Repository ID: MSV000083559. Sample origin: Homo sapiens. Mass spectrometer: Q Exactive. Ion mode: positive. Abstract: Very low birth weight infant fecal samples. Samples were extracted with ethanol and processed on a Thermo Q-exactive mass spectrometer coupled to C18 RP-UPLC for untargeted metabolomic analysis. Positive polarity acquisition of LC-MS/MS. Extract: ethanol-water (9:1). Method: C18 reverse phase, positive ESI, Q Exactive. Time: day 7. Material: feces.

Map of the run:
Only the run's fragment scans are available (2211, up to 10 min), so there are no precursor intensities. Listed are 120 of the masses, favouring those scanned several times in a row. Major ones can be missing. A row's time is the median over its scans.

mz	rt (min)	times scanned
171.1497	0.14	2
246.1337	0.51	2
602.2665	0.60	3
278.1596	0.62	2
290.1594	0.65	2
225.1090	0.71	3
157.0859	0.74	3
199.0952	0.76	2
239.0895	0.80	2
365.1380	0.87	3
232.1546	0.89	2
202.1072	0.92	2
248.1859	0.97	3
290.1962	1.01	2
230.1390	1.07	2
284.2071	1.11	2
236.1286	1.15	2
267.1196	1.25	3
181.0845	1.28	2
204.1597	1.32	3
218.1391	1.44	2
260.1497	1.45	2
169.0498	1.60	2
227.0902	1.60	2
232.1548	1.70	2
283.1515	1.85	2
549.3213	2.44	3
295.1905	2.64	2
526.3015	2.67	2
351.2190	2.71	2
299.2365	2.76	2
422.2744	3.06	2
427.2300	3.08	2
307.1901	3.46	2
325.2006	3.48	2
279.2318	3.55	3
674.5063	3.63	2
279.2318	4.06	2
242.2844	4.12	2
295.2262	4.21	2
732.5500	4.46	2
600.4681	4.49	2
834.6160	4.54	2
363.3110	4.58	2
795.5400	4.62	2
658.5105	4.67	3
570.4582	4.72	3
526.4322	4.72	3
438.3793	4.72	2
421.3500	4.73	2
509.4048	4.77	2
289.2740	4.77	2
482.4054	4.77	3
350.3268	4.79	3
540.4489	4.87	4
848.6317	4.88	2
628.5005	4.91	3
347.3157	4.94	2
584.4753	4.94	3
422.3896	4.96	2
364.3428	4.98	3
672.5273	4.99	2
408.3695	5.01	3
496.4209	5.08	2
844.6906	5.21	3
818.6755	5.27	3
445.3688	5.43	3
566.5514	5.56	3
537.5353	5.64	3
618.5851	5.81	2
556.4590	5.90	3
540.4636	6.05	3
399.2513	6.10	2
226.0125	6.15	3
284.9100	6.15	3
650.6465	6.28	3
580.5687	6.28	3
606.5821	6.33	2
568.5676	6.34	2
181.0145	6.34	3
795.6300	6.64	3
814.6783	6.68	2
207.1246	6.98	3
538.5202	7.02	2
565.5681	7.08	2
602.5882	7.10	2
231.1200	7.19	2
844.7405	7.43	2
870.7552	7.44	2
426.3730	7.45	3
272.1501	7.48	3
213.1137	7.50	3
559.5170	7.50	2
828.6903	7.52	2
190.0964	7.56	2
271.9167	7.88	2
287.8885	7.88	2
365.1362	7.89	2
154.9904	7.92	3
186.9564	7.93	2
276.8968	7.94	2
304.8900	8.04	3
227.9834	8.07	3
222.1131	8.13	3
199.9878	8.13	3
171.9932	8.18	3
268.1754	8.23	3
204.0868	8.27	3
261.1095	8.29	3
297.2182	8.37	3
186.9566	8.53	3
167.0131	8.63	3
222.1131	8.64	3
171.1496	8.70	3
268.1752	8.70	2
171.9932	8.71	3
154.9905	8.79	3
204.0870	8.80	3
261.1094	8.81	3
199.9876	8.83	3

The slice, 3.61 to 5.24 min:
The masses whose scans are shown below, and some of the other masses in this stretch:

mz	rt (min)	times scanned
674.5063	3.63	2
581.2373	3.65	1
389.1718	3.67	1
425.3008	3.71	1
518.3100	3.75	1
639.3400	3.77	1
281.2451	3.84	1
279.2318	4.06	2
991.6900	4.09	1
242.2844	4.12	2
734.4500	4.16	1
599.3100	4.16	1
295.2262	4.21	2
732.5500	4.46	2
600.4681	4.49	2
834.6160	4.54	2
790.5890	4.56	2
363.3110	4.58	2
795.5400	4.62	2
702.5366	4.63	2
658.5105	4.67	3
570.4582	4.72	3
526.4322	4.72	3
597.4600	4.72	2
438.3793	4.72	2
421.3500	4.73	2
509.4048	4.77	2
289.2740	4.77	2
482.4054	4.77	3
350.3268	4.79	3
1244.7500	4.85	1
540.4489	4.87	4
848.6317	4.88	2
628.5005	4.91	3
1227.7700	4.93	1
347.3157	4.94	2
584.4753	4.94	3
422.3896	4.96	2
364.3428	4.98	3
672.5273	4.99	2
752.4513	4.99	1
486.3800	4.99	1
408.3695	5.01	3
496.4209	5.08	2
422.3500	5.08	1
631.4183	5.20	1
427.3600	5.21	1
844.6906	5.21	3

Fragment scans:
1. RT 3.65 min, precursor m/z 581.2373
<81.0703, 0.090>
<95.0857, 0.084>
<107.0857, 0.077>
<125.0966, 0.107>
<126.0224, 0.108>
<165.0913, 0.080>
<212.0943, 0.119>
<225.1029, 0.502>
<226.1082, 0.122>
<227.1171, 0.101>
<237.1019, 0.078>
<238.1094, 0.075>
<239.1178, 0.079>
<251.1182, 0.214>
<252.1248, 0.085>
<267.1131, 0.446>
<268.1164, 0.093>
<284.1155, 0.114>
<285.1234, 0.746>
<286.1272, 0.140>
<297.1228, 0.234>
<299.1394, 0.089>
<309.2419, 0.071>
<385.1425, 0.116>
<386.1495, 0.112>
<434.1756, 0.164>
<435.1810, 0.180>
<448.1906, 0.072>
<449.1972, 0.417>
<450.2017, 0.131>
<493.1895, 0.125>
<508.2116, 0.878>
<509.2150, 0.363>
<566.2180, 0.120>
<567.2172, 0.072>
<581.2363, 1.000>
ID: Neutral losses: C5H8O4 to 449.1972, C6H10O4 to 435.1810. Low-mass fragments fit 125.0966 C8H13O+, 107.0857 C8H11+, 95.0857 C7H11+, 81.0703 C6H9+.

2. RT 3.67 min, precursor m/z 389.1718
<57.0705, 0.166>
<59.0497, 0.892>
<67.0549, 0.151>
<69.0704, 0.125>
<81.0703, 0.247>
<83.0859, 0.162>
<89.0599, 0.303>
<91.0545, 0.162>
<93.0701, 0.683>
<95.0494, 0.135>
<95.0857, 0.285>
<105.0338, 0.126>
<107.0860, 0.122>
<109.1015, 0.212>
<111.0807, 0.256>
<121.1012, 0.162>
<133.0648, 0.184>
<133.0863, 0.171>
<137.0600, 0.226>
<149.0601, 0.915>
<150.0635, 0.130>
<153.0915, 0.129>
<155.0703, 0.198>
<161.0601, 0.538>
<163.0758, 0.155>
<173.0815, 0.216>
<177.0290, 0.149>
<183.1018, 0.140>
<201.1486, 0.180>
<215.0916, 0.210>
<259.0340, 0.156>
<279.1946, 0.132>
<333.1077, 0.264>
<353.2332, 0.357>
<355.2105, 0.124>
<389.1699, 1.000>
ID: Likely formula C16H31O7P ([M+Na]+, ion C16H31NaO7P+). This scan alone may not settle the call.
Peak formulas, by exact mass:
- m/z 57.0705 C4H9+
- m/z 59.0497 C3H7O+
- m/z 67.0549 C5H7+
- m/z 69.0704 C5H9+
- m/z 81.0703 C6H9+
- m/z 83.0859 C6H11+
- m/z 89.0599 C4H9O2+
- m/z 91.0545 C7H7+
- m/z 93.0701 C7H9+
- m/z 95.0494 C6H7O+
- m/z 95.0857 C7H11+
- m/z 105.0338 C7H5O+
- m/z 107.0860 C8H11+
- m/z 109.1015 C8H13+
- m/z 111.0807 C7H11O+
- m/z 121.1012 C9H13+
- m/z 133.0648 C9H9O+
- m/z 133.0863 C6H13O3+
- m/z 137.0600 C8H9O2+
- m/z 149.0601 C9H9O2+
- m/z 153.0915 C9H13O2+
- m/z 155.0703 C8H11O3+
- m/z 161.0601 C10H9O2+
- m/z 163.0758 C10H11O2+
- m/z 173.0815 C8H13O4+
- m/z 177.0290 C4H11NaO4P+
- m/z 183.1018 C10H15O3+
- m/z 201.1486 C11H21O3+
- m/z 259.0340 C8H13NaO6P+
- m/z 279.1946 C15H28NaO3+
- m/z 333.1077 C12H23NaO7P+
- m/z 389.1699 C16H31NaO7P+ precursor

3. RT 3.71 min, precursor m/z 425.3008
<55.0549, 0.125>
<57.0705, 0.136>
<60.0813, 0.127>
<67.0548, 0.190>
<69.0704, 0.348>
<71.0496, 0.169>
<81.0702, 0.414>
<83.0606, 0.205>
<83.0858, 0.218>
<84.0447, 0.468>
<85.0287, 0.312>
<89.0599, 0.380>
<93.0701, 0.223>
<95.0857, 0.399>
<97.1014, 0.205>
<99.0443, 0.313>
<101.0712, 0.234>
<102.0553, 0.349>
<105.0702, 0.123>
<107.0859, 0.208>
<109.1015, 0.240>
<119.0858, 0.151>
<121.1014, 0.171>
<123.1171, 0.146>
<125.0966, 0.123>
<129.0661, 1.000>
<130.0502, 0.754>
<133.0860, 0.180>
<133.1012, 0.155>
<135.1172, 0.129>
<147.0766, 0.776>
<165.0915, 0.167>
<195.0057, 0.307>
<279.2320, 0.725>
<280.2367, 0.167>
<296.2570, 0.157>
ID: Likely formula C23H40N2O5 ([M+H]+, ion C23H41N2O5+). Class: Carboxylic acids and derivatives. This scan alone may not settle the call.
Peak formulas, by exact mass:
- m/z 55.0549 C4H7+
- m/z 57.0705 C4H9+
- m/z 60.0813 C3H10N+
- m/z 67.0548 C5H7+
- m/z 69.0704 C5H9+
- m/z 71.0496 C4H7O+
- m/z 81.0702 C6H9+
- m/z 83.0606 C4H7N2+
- m/z 83.0858 C6H11+
- m/z 84.0447 C4H6NO+
- m/z 85.0287 C4H5O2+
- m/z 93.0701 C7H9+
- m/z 95.0857 C7H11+
- m/z 97.1014 C7H13+
- m/z 99.0443 C5H7O2+
- m/z 101.0712 C4H9N2O+
- m/z 102.0553 C4H8NO2+
- m/z 105.0702 C8H9+
- m/z 107.0859 C8H11+
- m/z 109.1015 C8H13+
- m/z 119.0858 C9H11+
- m/z 121.1014 C9H13+
- m/z 123.1171 C9H15+
- m/z 125.0966 C8H13O+
- m/z 129.0661 C5H9N2O2+
- m/z 130.0502 C5H8NO3+
- m/z 133.1012 C10H13+
- m/z 135.1172 C10H15+
- m/z 147.0766 C5H11N2O3+
- m/z 165.0915 C10H13O2+
- m/z 279.2320 C18H31O2+

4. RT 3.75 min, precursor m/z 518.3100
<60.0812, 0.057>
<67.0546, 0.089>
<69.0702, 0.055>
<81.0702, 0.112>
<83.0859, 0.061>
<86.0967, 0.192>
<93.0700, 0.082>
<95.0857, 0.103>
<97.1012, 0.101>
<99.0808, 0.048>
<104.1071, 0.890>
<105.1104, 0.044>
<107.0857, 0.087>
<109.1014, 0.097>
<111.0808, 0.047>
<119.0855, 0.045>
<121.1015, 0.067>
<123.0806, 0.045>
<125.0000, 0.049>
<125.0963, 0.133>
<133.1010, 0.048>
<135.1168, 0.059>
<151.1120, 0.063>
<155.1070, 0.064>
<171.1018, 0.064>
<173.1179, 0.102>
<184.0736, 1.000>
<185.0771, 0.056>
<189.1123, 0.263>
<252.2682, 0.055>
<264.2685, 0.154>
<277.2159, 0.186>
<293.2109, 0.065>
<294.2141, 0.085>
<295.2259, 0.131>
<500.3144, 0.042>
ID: Low-mass fragments fit 173.1179 C9H17O3+, 155.1070 C9H15O2+, 151.1120 C10H15O+, 135.1168 C10H15+, 125.0963 C8H13O+, 121.1015 C9H13+, 109.1014 C8H13+, 107.0857 C8H11+, 104.1071 C5H14NO+, 97.1012 C7H13+, 95.0857 C7H11+, 93.0700 C7H9+, 86.0967 C5H12N+, 83.0859 C6H11+, 81.0702 C6H9+, 69.0702 C5H9+, 67.0546 C5H7+, 60.0812 C3H10N+. Possible markers: 104.1071 (choline). Tentative formulas, best first: C29H44NO7+, score 0.34.

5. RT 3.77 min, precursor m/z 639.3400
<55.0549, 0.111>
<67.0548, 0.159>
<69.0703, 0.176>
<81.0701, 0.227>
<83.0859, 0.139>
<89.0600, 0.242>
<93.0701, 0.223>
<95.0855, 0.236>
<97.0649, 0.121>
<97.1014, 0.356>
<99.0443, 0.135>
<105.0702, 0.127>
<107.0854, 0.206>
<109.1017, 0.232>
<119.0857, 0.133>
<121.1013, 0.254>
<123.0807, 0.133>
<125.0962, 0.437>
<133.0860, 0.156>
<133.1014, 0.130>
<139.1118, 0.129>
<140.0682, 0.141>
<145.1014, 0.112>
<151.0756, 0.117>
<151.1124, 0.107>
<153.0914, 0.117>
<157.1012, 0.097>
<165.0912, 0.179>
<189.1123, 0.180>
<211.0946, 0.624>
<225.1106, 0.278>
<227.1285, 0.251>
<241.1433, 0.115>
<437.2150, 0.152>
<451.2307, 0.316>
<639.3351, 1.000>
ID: Low-mass fragments fit 157.1012 C12H13+, 151.1124 C10H15O+, 145.1014 C11H13+, 133.1014 C10H13+, 123.0807 C8H11O+, 121.1013 C9H13+, 119.0857 C9H11+, 109.1017 C8H13+, 107.0854 C8H11+, 105.0702 C8H9+, 99.0443 C5H7O2+, 97.1014 C7H13+, 97.0649 C6H9O+, 95.0855 C7H11+, 93.0701 C7H9+, 89.0600 C4H9O2+, 83.0859 C6H11+, 81.0701 C6H9+, 69.0703 C5H9+, 67.0548 C5H7+, 55.0549 C4H7+. Possible markers: 89.0600 (polyethylene glycol unit).

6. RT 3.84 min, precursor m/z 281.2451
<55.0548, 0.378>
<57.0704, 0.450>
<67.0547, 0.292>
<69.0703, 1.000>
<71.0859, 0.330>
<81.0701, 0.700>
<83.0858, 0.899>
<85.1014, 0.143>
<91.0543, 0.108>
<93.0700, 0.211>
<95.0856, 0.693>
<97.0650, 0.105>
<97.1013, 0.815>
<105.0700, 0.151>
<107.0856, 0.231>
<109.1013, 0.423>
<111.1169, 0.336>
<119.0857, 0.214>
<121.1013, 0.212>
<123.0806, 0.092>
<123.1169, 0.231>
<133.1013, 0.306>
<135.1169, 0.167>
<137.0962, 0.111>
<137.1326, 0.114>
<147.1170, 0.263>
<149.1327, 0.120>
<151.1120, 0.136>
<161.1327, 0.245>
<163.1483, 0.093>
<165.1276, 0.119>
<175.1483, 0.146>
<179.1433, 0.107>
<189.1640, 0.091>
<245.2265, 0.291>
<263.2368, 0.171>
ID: Low-mass fragments fit 85.1014 C6H13+, 81.0701 C6H9+, 71.0859 C5H11+, 69.0703 C5H9+, 67.0547 C5H7+, 57.0704 C4H9+, 55.0548 C4H7+.

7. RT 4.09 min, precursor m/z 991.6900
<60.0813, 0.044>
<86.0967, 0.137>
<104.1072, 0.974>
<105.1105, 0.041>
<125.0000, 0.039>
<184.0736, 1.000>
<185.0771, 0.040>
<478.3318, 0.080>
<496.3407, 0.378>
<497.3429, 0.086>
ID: Low-mass fragments fit 104.1072 C5H14NO+, 86.0967 C5H12N+. Possible markers: 104.1072 (choline).

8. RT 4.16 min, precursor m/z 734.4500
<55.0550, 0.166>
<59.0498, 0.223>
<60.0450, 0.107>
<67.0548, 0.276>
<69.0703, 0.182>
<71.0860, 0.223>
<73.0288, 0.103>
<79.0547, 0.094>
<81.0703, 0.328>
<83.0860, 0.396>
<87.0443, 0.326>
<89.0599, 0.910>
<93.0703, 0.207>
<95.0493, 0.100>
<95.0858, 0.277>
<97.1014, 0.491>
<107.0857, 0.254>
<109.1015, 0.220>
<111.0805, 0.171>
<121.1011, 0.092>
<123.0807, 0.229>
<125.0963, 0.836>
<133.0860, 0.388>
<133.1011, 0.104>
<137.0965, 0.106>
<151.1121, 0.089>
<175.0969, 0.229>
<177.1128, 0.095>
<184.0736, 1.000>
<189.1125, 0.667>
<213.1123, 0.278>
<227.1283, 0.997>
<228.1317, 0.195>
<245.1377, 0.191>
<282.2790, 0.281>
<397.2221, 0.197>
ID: Low-mass fragments fit 151.1121 C10H15O+, 137.0965 C9H13O+, 133.1011 C10H13+, 125.0963 C8H13O+, 123.0807 C8H11O+, 121.1011 C9H13+, 109.1015 C8H13+, 107.0857 C8H11+, 97.1014 C7H13+, 95.0858 C7H11+, 95.0493 C6H7O+, 93.0703 C7H9+, 89.0599 C4H9O2+, 87.0443 C4H7O2+, 83.0860 C6H11+, 81.0703 C6H9+, 79.0547 C6H7+, 73.0288 C3H5O2+, 71.0860 C5H11+, 69.0703 C5H9+, 67.0548 C5H7+, 60.0450 C2H6NO+, 59.0498 C3H7O+, 55.0550 C4H7+. Possible markers: 89.0599 (polyethylene glycol unit). Tentative formulas, best first: C40H64NO11+, score 0.19.

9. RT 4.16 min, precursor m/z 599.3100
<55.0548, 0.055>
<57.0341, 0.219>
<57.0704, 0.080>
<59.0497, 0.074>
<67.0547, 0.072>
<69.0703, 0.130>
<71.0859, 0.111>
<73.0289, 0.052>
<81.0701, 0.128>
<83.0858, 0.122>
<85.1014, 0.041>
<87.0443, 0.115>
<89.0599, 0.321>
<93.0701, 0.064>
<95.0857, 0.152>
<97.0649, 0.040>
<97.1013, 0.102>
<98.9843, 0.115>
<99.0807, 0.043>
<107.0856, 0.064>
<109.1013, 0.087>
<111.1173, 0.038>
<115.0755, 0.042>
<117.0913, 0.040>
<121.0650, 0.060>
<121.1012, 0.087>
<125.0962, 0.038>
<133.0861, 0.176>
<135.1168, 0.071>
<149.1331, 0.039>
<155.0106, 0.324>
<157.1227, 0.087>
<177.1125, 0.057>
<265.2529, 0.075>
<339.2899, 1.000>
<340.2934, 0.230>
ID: Low-mass fragments fit 157.1227 C9H17O2+, 135.1168 C10H15+, 133.0861 C6H13O3+, 121.1012 C9H13+, 121.0650 C8H9O+, 109.1013 C8H13+, 107.0856 C8H11+, 97.1013 C7H13+, 95.0857 C7H11+, 93.0701 C7H9+, 89.0599 C4H9O2+, 87.0443 C4H7O2+, 83.0858 C6H11+, 81.0701 C6H9+, 73.0289 C3H5O2+, 71.0859 C5H11+, 69.0703 C5H9+, 67.0547 C5H7+, 59.0497 C3H7O+, 57.0704 C4H9+, 57.0341 C3H5O+, 55.0548 C4H7+. Possible markers: 133.0861 (polyethylene glycol unit), 89.0599 (polyethylene glycol unit).

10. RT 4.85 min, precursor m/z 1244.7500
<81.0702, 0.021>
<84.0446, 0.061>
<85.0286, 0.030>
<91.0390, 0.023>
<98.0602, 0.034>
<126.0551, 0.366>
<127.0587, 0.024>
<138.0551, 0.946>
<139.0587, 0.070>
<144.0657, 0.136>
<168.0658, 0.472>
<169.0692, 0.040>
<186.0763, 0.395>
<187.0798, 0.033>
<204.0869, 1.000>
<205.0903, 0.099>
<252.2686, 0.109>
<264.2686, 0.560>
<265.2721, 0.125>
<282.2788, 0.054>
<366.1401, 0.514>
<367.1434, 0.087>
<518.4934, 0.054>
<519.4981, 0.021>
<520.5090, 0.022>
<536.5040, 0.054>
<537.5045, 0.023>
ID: Tentatively iGb4Cer t18:0/16:1, CCCCCCC=CCCCCCCCC(=O)NC(COC1OC(CO)C(OC2OC(CO)C(O)C(OC3OC(CO)C(O)C(OC4OC(CO)C(O)C(O)C4NC(C)=O)C3O)C2O)C(O)C1O)C(O)C(O)CCCCCCCCCCCCCC or a related isomer (C60H110N2O24, [M+H]+). Class: Sphingolipids. The selected precursor is its M+1 isotope peak.

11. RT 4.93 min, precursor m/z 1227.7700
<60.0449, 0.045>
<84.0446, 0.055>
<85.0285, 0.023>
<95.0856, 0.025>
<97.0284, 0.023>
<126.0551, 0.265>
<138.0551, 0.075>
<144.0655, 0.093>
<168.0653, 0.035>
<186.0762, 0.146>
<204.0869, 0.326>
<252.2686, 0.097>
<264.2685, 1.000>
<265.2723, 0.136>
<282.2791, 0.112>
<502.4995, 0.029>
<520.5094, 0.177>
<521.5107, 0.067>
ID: Low-mass fragments fit 144.0655 C6H10NO3+, 138.0551 C7H8NO2+, 84.0446 C4H6NO+.

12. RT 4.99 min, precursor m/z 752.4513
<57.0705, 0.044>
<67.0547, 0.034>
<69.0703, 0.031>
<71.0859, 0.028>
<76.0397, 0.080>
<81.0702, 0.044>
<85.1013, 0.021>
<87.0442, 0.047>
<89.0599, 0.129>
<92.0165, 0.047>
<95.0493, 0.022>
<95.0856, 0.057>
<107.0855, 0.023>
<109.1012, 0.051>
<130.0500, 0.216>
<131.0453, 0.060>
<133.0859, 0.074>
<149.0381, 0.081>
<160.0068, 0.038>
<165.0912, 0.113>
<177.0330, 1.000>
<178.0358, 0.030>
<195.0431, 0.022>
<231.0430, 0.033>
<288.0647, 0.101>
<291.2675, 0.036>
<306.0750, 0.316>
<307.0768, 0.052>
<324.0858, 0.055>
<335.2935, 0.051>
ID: Tentative formulas, best first: C40H67NO10P+, score 0.59; C47H62NO7+, score 0.17. If right, neutral C40H66NO10P, [M+H]+. Assuming C40H67NO10P+: assigned ions: 335.2935 C22H39O2+, 165.0912 C10H13O2+, 130.0500 C5H8NO3+, 109.1012 C8H13+, 95.0856 C7H11+, 87.0442 C4H7O2+, 81.0702 C6H9+, 76.0397 C2H6NO2+, 57.0705 C4H9+.

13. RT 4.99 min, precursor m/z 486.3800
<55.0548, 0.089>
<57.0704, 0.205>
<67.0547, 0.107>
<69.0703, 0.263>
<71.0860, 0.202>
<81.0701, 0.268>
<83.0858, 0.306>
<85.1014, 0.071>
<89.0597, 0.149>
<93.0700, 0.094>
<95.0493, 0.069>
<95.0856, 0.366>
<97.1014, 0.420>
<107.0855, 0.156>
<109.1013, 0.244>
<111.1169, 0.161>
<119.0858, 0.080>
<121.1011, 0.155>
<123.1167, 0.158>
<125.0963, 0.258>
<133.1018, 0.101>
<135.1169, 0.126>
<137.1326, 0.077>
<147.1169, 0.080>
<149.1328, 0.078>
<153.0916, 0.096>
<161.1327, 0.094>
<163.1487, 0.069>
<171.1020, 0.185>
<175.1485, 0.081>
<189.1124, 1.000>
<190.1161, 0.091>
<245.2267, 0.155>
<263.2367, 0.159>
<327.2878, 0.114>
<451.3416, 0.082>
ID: Ion formula probably C27H52NO6+.
Peak formulas, by exact mass:
- m/z 55.0548 C4H7+
- m/z 57.0704 C4H9+
- m/z 67.0547 C5H7+
- m/z 69.0703 C5H9+
- m/z 71.0860 C5H11+
- m/z 81.0701 C6H9+
- m/z 83.0858 C6H11+
- m/z 85.1014 C6H13+
- m/z 93.0700 C7H9+
- m/z 95.0493 C6H7O+
- m/z 95.0856 C7H11+
- m/z 97.1014 C7H13+
- m/z 107.0855 C8H11+
- m/z 109.1013 C8H13+
- m/z 111.1169 C8H15+
- m/z 119.0858 C9H11+
- m/z 121.1011 C9H13+
- m/z 123.1167 C9H15+
- m/z 125.0963 C8H13O+
- m/z 133.1018 C10H13+
- m/z 135.1169 C10H15+
- m/z 137.1326 C10H17+
- m/z 147.1169 C11H15+
- m/z 149.1328 C11H17+
- m/z 153.0916 C9H13O2+
- m/z 161.1327 C12H17+
- m/z 163.1487 C12H19+
- m/z 171.1020 C9H15O3+
- m/z 175.1485 C13H19+
- m/z 189.1124 C9H17O4+
- m/z 245.2267 C18H29+
- m/z 263.2367 C18H31O+
- m/z 451.3416 C27H47O5+

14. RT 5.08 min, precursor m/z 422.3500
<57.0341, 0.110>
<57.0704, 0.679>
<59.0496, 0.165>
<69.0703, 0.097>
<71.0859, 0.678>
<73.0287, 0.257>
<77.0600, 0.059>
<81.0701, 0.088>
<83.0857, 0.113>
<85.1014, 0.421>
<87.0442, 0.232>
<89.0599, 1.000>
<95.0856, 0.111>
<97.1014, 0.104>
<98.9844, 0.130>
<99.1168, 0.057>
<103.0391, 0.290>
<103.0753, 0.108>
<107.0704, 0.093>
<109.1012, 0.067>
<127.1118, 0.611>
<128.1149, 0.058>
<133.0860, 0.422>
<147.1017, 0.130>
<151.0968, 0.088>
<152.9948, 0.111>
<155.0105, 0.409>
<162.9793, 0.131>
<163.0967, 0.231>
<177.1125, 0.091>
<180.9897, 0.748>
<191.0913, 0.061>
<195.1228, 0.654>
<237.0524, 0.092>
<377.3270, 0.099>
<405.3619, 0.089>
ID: Likely formula C22H44O6 ([M+NH4]+, ion C22H48NO6+).
Peak formulas, by exact mass:
- m/z 57.0341 C3H5O+
- m/z 57.0704 C4H9+
- m/z 59.0496 C3H7O+
- m/z 69.0703 C5H9+
- m/z 71.0859 C5H11+
- m/z 73.0287 C3H5O2+
- m/z 77.0600 C3H9O2+
- m/z 81.0701 C6H9+
- m/z 83.0857 C6H11+
- m/z 85.1014 C6H13+
- m/z 87.0442 C4H7O2+
- m/z 95.0856 C7H11+
- m/z 97.1014 C7H13+
- m/z 99.1168 C7H15+
- m/z 103.0391 C4H7O3+
- m/z 103.0753 C5H11O2+
- m/z 107.0704 C4H11O3+
- m/z 109.1012 C8H13+
- m/z 127.1118 C8H15O+
- m/z 147.1017 C7H15O3+
- m/z 151.0968 C6H15O4+
- m/z 163.0967 C7H15O4+
- m/z 191.0913 C8H15O5+
- m/z 195.1228 C8H19O5+
- m/z 377.3270 C21H45O5+

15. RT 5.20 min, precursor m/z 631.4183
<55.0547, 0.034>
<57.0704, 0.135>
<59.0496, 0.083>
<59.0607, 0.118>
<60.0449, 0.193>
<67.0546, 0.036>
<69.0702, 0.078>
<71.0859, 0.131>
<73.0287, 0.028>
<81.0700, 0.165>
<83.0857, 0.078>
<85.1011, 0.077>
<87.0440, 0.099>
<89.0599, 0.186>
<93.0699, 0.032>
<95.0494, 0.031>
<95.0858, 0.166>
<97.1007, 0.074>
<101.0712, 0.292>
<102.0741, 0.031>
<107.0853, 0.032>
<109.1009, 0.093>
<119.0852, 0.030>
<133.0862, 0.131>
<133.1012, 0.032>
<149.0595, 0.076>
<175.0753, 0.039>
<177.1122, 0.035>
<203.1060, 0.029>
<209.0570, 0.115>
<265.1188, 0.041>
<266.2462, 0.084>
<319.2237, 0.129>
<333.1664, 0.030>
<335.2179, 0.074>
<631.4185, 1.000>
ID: Low-mass fragments fit 133.1012 C10H13+, 133.0862 C6H13O3+, 119.0852 C9H11+, 109.1009 C8H13+, 107.0853 C8H11+, 101.0712 C4H9N2O+, 97.1007 C7H13+, 95.0858 C7H11+, 95.0494 C6H7O+, 93.0699 C7H9+, 89.0599 C4H9O2+, 87.0440 C4H7O2+, 85.1011 C6H13+, 83.0857 C6H11+, 81.0700 C6H9+, 73.0287 C3H5O2+, 71.0859 C5H11+, 69.0702 C5H9+, 67.0546 C5H7+, 60.0449 C2H6NO+, 59.0607 C2H7N2+, 59.0496 C3H7O+, 57.0704 C4H9+, 55.0547 C4H7+. Possible markers: 133.0862 (polyethylene glycol unit), 89.0599 (polyethylene glycol unit). Tentative formulas, best first: C32H59N2O10+, score 0.11.

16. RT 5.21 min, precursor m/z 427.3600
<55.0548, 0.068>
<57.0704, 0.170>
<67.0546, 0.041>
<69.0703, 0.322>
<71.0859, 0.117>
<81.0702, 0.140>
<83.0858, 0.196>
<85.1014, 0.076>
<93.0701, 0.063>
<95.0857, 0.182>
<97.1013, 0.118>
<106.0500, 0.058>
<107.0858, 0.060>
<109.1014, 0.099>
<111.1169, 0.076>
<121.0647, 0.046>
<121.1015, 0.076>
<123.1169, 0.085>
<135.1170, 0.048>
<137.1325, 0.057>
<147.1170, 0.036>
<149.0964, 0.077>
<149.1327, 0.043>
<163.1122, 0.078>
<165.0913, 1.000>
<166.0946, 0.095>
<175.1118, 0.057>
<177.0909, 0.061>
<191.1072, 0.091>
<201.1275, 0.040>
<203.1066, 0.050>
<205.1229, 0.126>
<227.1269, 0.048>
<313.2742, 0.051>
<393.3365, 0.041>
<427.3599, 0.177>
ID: Likely formula C29H46O2 ([M+H]+, ion C29H47O2+).
Possible structures for C29H46O2 [M+H]+ (probability):
- CC(C)=CCCC(C)=CCCC(C)CCCC1(C)CCc2c(C)c(O)c(C)c(C)c2O1: 44%
- something else: 56%
Peak formulas, by exact mass:
- m/z 55.0548 C4H7+
- m/z 57.0704 C4H9+
- m/z 67.0546 C5H7+
- m/z 69.0703 C5H9+
- m/z 71.0859 C5H11+
- m/z 81.0702 C6H9+
- m/z 83.0858 C6H11+
- m/z 85.1014 C6H13+
- m/z 93.0701 C7H9+
- m/z 95.0857 C7H11+
- m/z 97.1013 C7H13+
- m/z 107.0858 C8H11+
- m/z 109.1014 C8H13+
- m/z 111.1169 C8H15+
- m/z 121.0647 C8H9O+
- m/z 121.1015 C9H13+
- m/z 123.1169 C9H15+
- m/z 135.1170 C10H15+
- m/z 137.1325 C10H17+
- m/z 149.0964 C10H13O+
- m/z 149.1327 C11H17+
- m/z 163.1122 C11H15O+
- m/z 165.0913 C10H13O2+
- m/z 175.1118 C12H15O+
- m/z 177.0909 C11H13O2+
- m/z 191.1072 C12H15O2+
- m/z 201.1275 C14H17O+
- m/z 203.1066 C13H15O2+
- m/z 205.1229 C13H17O2+
- m/z 427.3599 C29H47O2+ precursor

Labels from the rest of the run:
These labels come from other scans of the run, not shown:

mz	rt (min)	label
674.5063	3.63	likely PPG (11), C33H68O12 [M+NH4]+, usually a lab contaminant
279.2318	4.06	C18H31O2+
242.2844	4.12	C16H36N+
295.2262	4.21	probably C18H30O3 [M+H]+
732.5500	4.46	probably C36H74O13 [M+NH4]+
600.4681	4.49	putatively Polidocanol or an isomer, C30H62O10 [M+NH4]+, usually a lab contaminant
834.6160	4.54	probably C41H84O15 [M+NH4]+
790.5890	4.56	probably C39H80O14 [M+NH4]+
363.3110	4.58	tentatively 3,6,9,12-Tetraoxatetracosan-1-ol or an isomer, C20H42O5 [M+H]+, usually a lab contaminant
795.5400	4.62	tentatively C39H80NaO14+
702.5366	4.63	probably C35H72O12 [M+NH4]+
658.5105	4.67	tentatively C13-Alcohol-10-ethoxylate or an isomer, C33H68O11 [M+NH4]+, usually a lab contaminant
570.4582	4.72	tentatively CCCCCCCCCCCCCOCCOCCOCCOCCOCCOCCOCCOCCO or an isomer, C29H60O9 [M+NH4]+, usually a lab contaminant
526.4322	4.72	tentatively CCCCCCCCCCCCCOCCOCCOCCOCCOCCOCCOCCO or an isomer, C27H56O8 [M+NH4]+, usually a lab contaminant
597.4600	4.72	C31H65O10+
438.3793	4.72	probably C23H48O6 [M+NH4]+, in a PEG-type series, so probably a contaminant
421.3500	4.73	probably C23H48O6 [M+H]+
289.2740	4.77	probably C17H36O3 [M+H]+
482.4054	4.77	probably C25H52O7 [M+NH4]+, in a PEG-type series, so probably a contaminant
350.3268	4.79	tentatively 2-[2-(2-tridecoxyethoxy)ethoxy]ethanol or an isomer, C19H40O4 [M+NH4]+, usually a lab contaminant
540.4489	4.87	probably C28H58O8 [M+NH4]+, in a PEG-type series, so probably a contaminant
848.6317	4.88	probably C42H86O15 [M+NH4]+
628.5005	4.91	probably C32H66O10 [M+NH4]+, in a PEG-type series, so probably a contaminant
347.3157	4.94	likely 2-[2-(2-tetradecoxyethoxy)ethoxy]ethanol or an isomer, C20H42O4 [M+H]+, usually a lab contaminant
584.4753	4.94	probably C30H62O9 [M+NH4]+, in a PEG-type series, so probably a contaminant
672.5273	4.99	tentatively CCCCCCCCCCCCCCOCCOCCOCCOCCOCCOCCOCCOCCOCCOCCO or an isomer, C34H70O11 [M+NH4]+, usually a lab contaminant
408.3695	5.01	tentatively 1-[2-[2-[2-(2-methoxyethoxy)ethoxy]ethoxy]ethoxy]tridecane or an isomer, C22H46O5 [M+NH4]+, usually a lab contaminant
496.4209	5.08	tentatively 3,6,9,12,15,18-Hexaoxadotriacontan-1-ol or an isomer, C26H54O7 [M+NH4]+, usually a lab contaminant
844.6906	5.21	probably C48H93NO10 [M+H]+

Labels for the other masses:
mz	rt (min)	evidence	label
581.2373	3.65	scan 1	unassigned
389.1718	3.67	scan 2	probably C16H31O7P [M+Na]+
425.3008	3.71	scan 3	probably C23H40N2O5 [M+H]+
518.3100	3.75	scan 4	unassigned
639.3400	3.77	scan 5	unassigned
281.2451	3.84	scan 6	unassigned
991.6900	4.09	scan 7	unassigned
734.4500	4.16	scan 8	unassigned
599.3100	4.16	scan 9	unassigned
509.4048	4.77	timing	probably [M+H]+ of the molecule that gives 526.4322 (tentatively CCCCCCCCCCCCCOCCOCCOCCOCCOCCOCCOCCO or an isomer), usually a lab contaminant
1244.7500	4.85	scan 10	perhaps an isotope peak of C60H111N2O24+
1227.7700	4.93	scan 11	unassigned
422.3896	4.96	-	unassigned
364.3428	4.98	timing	probably [M+NH4]+ of the molecule that gives 347.3157 (likely 2-[2-(2-tetradecoxyethoxy)ethoxy]ethanol or an isomer), usually a lab contaminant
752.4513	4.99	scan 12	unassigned
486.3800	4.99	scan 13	tentatively C27H52NO6+
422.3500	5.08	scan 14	probably C22H44O6 [M+NH4]+
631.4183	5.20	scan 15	unassigned
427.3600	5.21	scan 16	probably C29H46O2 [M+H]+

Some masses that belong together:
- At 4.72 min, 2 masses probably come from one molecule, tentatively CCCCCCCCCCCCCOCCOCCOCCOCCOCCOCCOCCO or an isomer (C27H56O8), usually a lab contaminant: 526.4322 [M+NH4]+ and 509.4048 [M+H]+.
- At 4.94 min, 2 masses probably come from one molecule, likely 2-[2-(2-tetradecoxyethoxy)ethoxy]ethanol or an isomer (C20H42O4), usually a lab contaminant: 347.3157 [M+H]+ and 364.3428 [M+NH4]+.